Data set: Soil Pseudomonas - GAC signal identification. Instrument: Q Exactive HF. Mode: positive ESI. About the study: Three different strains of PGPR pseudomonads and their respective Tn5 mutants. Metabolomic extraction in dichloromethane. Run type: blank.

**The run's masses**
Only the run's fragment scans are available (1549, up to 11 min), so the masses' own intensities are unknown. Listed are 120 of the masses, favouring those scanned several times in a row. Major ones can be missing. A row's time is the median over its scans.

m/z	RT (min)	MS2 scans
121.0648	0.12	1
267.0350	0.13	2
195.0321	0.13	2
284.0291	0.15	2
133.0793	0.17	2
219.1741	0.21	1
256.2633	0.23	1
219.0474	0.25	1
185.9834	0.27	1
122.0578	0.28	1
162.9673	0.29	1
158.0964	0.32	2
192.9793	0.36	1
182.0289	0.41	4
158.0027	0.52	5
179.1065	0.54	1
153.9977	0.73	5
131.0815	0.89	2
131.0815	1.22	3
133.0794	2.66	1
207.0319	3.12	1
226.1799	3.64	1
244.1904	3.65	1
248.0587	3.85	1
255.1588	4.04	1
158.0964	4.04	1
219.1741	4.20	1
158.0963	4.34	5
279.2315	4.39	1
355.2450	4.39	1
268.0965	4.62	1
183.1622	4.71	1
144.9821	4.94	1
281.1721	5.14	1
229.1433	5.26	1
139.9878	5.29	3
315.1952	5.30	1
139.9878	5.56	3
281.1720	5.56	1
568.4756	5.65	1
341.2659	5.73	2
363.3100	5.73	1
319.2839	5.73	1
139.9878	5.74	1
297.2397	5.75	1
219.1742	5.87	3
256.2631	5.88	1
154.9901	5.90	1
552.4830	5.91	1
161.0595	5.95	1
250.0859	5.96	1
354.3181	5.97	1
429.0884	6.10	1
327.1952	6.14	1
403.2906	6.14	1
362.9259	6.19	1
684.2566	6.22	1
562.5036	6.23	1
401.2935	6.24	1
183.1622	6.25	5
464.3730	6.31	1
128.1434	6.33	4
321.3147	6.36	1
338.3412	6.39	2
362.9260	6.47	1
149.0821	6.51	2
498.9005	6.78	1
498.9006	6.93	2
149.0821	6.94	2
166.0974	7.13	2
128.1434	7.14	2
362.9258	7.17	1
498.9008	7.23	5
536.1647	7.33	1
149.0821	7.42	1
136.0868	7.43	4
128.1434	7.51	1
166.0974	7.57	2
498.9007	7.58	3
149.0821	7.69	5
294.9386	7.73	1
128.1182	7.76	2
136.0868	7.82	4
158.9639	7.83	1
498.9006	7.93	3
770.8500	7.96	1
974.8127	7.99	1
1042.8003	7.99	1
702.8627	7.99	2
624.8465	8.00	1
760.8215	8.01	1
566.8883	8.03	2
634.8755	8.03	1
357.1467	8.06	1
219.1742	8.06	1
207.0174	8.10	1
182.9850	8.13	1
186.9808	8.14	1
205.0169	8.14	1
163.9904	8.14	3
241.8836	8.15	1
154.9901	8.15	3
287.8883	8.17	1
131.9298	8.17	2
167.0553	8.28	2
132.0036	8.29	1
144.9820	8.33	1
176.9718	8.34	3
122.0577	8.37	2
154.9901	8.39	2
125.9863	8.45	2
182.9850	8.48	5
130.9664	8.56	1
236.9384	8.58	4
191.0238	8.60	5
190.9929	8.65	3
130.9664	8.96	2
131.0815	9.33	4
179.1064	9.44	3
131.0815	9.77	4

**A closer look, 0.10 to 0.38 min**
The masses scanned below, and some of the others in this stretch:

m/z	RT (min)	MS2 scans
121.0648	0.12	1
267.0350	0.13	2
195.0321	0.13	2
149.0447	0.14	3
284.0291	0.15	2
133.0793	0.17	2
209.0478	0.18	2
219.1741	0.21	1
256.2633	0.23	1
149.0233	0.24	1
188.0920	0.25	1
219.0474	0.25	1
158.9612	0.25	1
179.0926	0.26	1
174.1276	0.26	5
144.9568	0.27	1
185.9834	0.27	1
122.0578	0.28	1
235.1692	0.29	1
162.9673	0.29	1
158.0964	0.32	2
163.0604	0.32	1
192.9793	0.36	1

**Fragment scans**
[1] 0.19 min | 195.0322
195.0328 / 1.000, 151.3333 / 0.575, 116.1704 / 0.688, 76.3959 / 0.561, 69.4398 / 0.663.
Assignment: Likely siloxane background ion. This scan alone may not settle the call.

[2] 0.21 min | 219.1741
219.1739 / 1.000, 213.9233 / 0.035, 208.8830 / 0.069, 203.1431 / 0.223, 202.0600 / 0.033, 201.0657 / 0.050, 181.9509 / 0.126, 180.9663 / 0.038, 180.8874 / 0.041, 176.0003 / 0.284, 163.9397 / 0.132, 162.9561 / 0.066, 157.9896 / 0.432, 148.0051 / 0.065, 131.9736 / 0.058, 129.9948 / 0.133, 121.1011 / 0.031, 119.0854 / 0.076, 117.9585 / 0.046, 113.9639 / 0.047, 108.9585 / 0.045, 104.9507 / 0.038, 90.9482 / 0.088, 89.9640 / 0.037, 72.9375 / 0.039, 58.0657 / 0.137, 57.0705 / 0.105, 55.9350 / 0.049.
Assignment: Best ion formula, uncertain: C15H23O+.

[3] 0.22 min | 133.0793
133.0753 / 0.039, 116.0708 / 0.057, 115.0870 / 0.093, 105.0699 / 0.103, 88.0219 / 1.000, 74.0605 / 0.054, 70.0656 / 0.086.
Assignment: Tentatively Tetramethylthiourea, CN(C)C(=S)N(C)C (C5H12N2S, [M+H]+).
Annotated peaks: m/z 70.0656 C4H8N+ loss of CH5NS | m/z 88.0219 C3H6NS+ loss of C2H7N
Ranked candidates for C5H12N2S [M+H]+: Tetramethylthiourea, CN(C)C(=S)N(C)C 52% | something else 48%

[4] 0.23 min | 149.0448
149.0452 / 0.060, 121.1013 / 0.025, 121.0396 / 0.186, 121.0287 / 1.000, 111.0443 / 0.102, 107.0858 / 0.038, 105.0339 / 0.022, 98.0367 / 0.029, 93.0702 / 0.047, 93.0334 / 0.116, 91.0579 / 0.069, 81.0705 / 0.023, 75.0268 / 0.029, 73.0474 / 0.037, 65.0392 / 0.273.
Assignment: By mass alone: 111.0443 C6H7O2+. No formula scored well. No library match.

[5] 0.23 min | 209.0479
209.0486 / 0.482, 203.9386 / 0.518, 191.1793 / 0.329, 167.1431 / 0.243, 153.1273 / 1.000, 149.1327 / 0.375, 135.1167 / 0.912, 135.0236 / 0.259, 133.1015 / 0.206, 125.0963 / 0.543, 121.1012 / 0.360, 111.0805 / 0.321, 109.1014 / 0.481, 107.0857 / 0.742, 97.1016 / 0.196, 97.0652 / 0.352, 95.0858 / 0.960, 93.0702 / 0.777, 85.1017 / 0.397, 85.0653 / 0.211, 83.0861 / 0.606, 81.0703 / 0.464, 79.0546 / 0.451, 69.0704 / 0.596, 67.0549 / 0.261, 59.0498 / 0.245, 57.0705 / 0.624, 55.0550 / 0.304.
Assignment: Likely inorganic or metal-containing ion. This scan alone may not settle the call.

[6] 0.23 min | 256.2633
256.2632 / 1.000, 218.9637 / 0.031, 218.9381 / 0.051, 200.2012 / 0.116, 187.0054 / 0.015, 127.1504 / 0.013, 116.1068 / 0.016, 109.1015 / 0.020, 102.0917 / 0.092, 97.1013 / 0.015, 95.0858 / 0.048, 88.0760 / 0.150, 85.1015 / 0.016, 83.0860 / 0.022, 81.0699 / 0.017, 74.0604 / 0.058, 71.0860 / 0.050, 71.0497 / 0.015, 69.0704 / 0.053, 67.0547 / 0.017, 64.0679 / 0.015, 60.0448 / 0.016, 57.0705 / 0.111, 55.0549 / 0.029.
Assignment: Likely Palmitamide, CCCCCCCCCCCCCCCC(N)=O or a close isomer (C16H33NO, [M+H]+).
Annotated peaks: m/z 55.0549 C4H7+ | m/z 57.0705 C4H9+ | m/z 60.0448 C2H6NO+ | m/z 67.0547 C5H7+ | m/z 69.0704 C5H9+ | m/z 71.0497 C4H7O+ | m/z 71.0860 C5H11+ | m/z 74.0604 C3H8NO+ | m/z 81.0699 C6H9+ | m/z 83.0860 C6H11+ | m/z 85.1015 C6H13+ | m/z 88.0760 C4H10NO+ | m/z 95.0858 C7H11+ | m/z 97.1013 C7H13+ | m/z 102.0917 C5H12NO+ | m/z 109.1015 C8H13+ | m/z 116.1068 C6H14NO+ | m/z 200.2012 C12H26NO+ loss of C4H8 | m/z 256.2632 C16H34NO+ precursor
Ranked candidates for C16H33NO [M+H]+: Palmitamide, CCCCCCCCCCCCCCCC(N)=O 42% | something else 58%

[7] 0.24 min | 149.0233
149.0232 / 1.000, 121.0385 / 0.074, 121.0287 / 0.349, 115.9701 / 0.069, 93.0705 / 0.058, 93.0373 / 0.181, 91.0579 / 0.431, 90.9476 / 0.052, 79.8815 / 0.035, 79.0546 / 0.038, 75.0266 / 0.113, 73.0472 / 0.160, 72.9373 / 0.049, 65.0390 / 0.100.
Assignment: The ion is C8H5O3+.

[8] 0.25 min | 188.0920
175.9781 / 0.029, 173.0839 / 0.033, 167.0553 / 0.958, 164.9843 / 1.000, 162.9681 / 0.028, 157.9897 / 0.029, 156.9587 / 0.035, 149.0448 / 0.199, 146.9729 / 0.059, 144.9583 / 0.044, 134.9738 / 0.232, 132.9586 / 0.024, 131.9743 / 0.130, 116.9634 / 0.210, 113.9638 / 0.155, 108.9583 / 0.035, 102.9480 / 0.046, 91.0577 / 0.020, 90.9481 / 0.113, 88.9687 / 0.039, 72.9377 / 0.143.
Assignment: Likely siloxane background ion. This scan alone may not settle the call.

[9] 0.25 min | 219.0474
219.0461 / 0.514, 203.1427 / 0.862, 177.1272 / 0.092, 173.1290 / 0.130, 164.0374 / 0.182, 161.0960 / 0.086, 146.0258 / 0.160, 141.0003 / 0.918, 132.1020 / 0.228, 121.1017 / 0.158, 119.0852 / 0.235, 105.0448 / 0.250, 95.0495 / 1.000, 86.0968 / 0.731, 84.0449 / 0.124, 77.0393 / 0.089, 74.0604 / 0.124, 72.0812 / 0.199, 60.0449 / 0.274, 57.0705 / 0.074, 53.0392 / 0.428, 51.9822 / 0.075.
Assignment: Losses from the precursor: C6H6 to 141.0003. By mass alone: 95.0495 C6H7O+. No formula scored well. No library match.

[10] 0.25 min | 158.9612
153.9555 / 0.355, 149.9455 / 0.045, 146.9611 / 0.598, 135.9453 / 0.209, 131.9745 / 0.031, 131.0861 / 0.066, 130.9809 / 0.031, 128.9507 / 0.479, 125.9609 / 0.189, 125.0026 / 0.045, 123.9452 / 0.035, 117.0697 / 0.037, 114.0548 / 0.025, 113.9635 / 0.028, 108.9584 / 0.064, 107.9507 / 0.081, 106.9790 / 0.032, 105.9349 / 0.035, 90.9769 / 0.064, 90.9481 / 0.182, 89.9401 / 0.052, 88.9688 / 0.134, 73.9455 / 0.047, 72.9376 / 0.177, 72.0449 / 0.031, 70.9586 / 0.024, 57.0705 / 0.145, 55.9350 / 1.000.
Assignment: Likely inorganic or metal-containing ion.

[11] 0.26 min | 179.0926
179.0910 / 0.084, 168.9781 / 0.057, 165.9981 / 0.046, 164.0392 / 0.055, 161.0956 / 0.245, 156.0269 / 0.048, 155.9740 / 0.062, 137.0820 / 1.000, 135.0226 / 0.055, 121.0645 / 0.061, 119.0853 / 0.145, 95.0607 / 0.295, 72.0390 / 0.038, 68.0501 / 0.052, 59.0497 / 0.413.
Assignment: Likely formula C8H10N4O ([M+H]+, ion C8H11N4O+).
Annotated peaks: m/z 59.0497 C3H7O+ | m/z 68.0501 C4H6N+ | m/z 95.0607 C5H7N2+ loss of C3H4N2O | m/z 137.0820 C6H9N4+ loss of C2H2O | m/z 179.0910 C8H11N4O+ precursor

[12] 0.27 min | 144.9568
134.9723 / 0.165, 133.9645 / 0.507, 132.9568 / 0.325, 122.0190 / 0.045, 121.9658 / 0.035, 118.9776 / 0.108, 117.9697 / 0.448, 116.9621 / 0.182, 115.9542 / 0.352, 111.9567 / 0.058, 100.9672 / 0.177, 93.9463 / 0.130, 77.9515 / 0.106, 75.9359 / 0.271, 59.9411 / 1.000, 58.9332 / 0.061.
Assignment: Likely inorganic or metal-containing ion.

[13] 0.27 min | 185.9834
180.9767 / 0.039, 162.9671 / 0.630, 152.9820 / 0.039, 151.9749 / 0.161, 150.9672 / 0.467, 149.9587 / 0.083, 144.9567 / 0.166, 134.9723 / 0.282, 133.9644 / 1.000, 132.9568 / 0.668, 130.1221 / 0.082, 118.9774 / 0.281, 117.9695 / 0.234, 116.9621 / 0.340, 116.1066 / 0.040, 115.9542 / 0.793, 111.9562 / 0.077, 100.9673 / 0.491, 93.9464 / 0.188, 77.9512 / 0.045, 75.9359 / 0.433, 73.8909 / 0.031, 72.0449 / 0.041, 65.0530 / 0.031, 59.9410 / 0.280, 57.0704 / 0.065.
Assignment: Likely inorganic or metal-containing ion.

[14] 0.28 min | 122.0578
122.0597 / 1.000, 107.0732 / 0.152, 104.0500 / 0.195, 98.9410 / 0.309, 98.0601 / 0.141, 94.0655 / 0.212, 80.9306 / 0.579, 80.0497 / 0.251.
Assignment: By mass alone: 98.0601 C5H8NO+, 80.0497 C5H6N+. No formula scored well. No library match.

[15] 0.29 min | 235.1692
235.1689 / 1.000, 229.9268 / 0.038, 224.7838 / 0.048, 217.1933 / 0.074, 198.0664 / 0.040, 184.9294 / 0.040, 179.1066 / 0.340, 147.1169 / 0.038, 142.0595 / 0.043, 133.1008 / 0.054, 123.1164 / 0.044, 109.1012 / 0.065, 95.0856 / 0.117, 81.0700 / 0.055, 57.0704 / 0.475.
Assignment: Likely 3,5-Ditert-butyl-4-hydroxybenzaldehyde, CC(C)(C)c1cc(C=O)cc(C(C)(C)C)c1O (C15H22O2, [M+H]+).
Annotated peaks: m/z 57.0704 C4H9+ (*C(C)(C)C) | m/z 81.0700 C6H9+ | m/z 95.0856 C7H11+ | m/z 109.1012 C8H13+ | m/z 123.1164 C9H15+ | m/z 133.1008 C10H13+ | m/z 147.1169 C11H15+ loss of C4H8O2 | m/z 179.1066 C11H15O2+ (*c1cc(C=O)cc(C(C)(C)C)c1O) | m/z 235.1689 C15H23O2+ precursor
Ranked candidates for C15H22O2 [M+H]+: 3,5-Ditert-butyl-4-hydroxybenzaldehyde, CC(C)(C)c1cc(C=O)cc(C(C)(C)C)c1O 78% | 3,5-Di-tert-butylsalicylaldehyde, CC(C)(C)c1cc(C=O)c(O)c(C(C)(C)C)c1 9% | something else 13%

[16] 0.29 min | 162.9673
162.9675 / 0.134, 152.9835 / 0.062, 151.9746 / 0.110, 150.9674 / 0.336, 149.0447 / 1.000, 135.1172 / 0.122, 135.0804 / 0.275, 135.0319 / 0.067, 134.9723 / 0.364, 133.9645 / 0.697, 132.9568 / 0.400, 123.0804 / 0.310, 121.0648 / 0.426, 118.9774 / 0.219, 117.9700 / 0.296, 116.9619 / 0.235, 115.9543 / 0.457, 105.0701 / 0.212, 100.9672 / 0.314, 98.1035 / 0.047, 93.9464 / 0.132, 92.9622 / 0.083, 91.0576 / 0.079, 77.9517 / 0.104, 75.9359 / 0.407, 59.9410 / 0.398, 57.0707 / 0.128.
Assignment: Likely inorganic or metal-containing ion.

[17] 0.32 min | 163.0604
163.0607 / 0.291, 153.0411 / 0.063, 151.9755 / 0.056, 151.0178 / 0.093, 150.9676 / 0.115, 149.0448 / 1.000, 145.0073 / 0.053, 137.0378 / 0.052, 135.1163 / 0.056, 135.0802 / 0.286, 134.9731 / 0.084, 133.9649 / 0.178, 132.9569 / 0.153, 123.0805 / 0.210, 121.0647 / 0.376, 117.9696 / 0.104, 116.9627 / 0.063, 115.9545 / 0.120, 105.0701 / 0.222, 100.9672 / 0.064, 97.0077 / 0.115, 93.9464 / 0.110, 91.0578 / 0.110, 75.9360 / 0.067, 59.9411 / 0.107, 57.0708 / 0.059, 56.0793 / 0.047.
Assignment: Likely aluminium adduct ion: AlC5H14NOS+.

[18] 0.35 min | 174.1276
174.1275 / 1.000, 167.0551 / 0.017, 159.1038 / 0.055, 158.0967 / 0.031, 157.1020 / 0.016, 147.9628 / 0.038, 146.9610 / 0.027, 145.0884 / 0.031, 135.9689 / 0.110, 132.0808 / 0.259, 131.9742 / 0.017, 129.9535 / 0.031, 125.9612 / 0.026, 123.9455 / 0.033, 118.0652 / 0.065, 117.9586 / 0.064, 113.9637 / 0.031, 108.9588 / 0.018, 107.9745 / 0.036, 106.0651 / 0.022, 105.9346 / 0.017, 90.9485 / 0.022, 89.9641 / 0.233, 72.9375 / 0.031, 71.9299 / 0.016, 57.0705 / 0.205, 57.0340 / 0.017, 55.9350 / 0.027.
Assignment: Likely formula C12H15N ([M+H]+, ion C12H16N+).

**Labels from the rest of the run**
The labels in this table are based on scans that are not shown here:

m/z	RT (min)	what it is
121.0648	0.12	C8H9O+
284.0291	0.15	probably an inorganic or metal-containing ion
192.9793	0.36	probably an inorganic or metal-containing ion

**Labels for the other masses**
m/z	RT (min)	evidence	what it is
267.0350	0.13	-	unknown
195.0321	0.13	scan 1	probably a siloxane background ion
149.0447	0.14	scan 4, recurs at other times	unknown (perhaps background, or a peak's tail)
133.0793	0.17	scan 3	tentatively Tetramethylthiourea, C5H12N2S [M+H]+, usually a lab contaminant
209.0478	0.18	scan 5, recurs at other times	probably an inorganic or metal-containing ion (perhaps background, or a peak's tail)
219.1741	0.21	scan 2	tentatively C15H23O+
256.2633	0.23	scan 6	likely Palmitamide or an isomer, C16H33NO [M+H]+, usually a lab contaminant
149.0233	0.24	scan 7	probably C8H5O3+
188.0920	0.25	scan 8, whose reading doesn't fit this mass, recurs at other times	unknown (perhaps background, or a peak's tail)
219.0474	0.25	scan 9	unknown
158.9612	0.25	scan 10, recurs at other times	probably an inorganic or metal-containing ion (perhaps background, or a peak's tail)
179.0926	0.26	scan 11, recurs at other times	probably C8H10N4O [M+H]+ (perhaps background, or a peak's tail)
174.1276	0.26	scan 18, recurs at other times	probably C12H15N [M+H]+ (perhaps background, or a peak's tail)
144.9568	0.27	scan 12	probably an inorganic or metal-containing ion
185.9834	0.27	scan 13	probably an inorganic or metal-containing ion
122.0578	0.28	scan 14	unknown
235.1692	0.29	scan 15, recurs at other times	likely 3,5-Ditert-butyl-4-hydroxybenzaldehyde, C15H22O2 [M+H]+, usually a lab contaminant (perhaps background, or a peak's tail)
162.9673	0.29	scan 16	probably an inorganic or metal-containing ion
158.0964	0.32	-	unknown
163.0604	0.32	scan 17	probably an aluminium adduct ion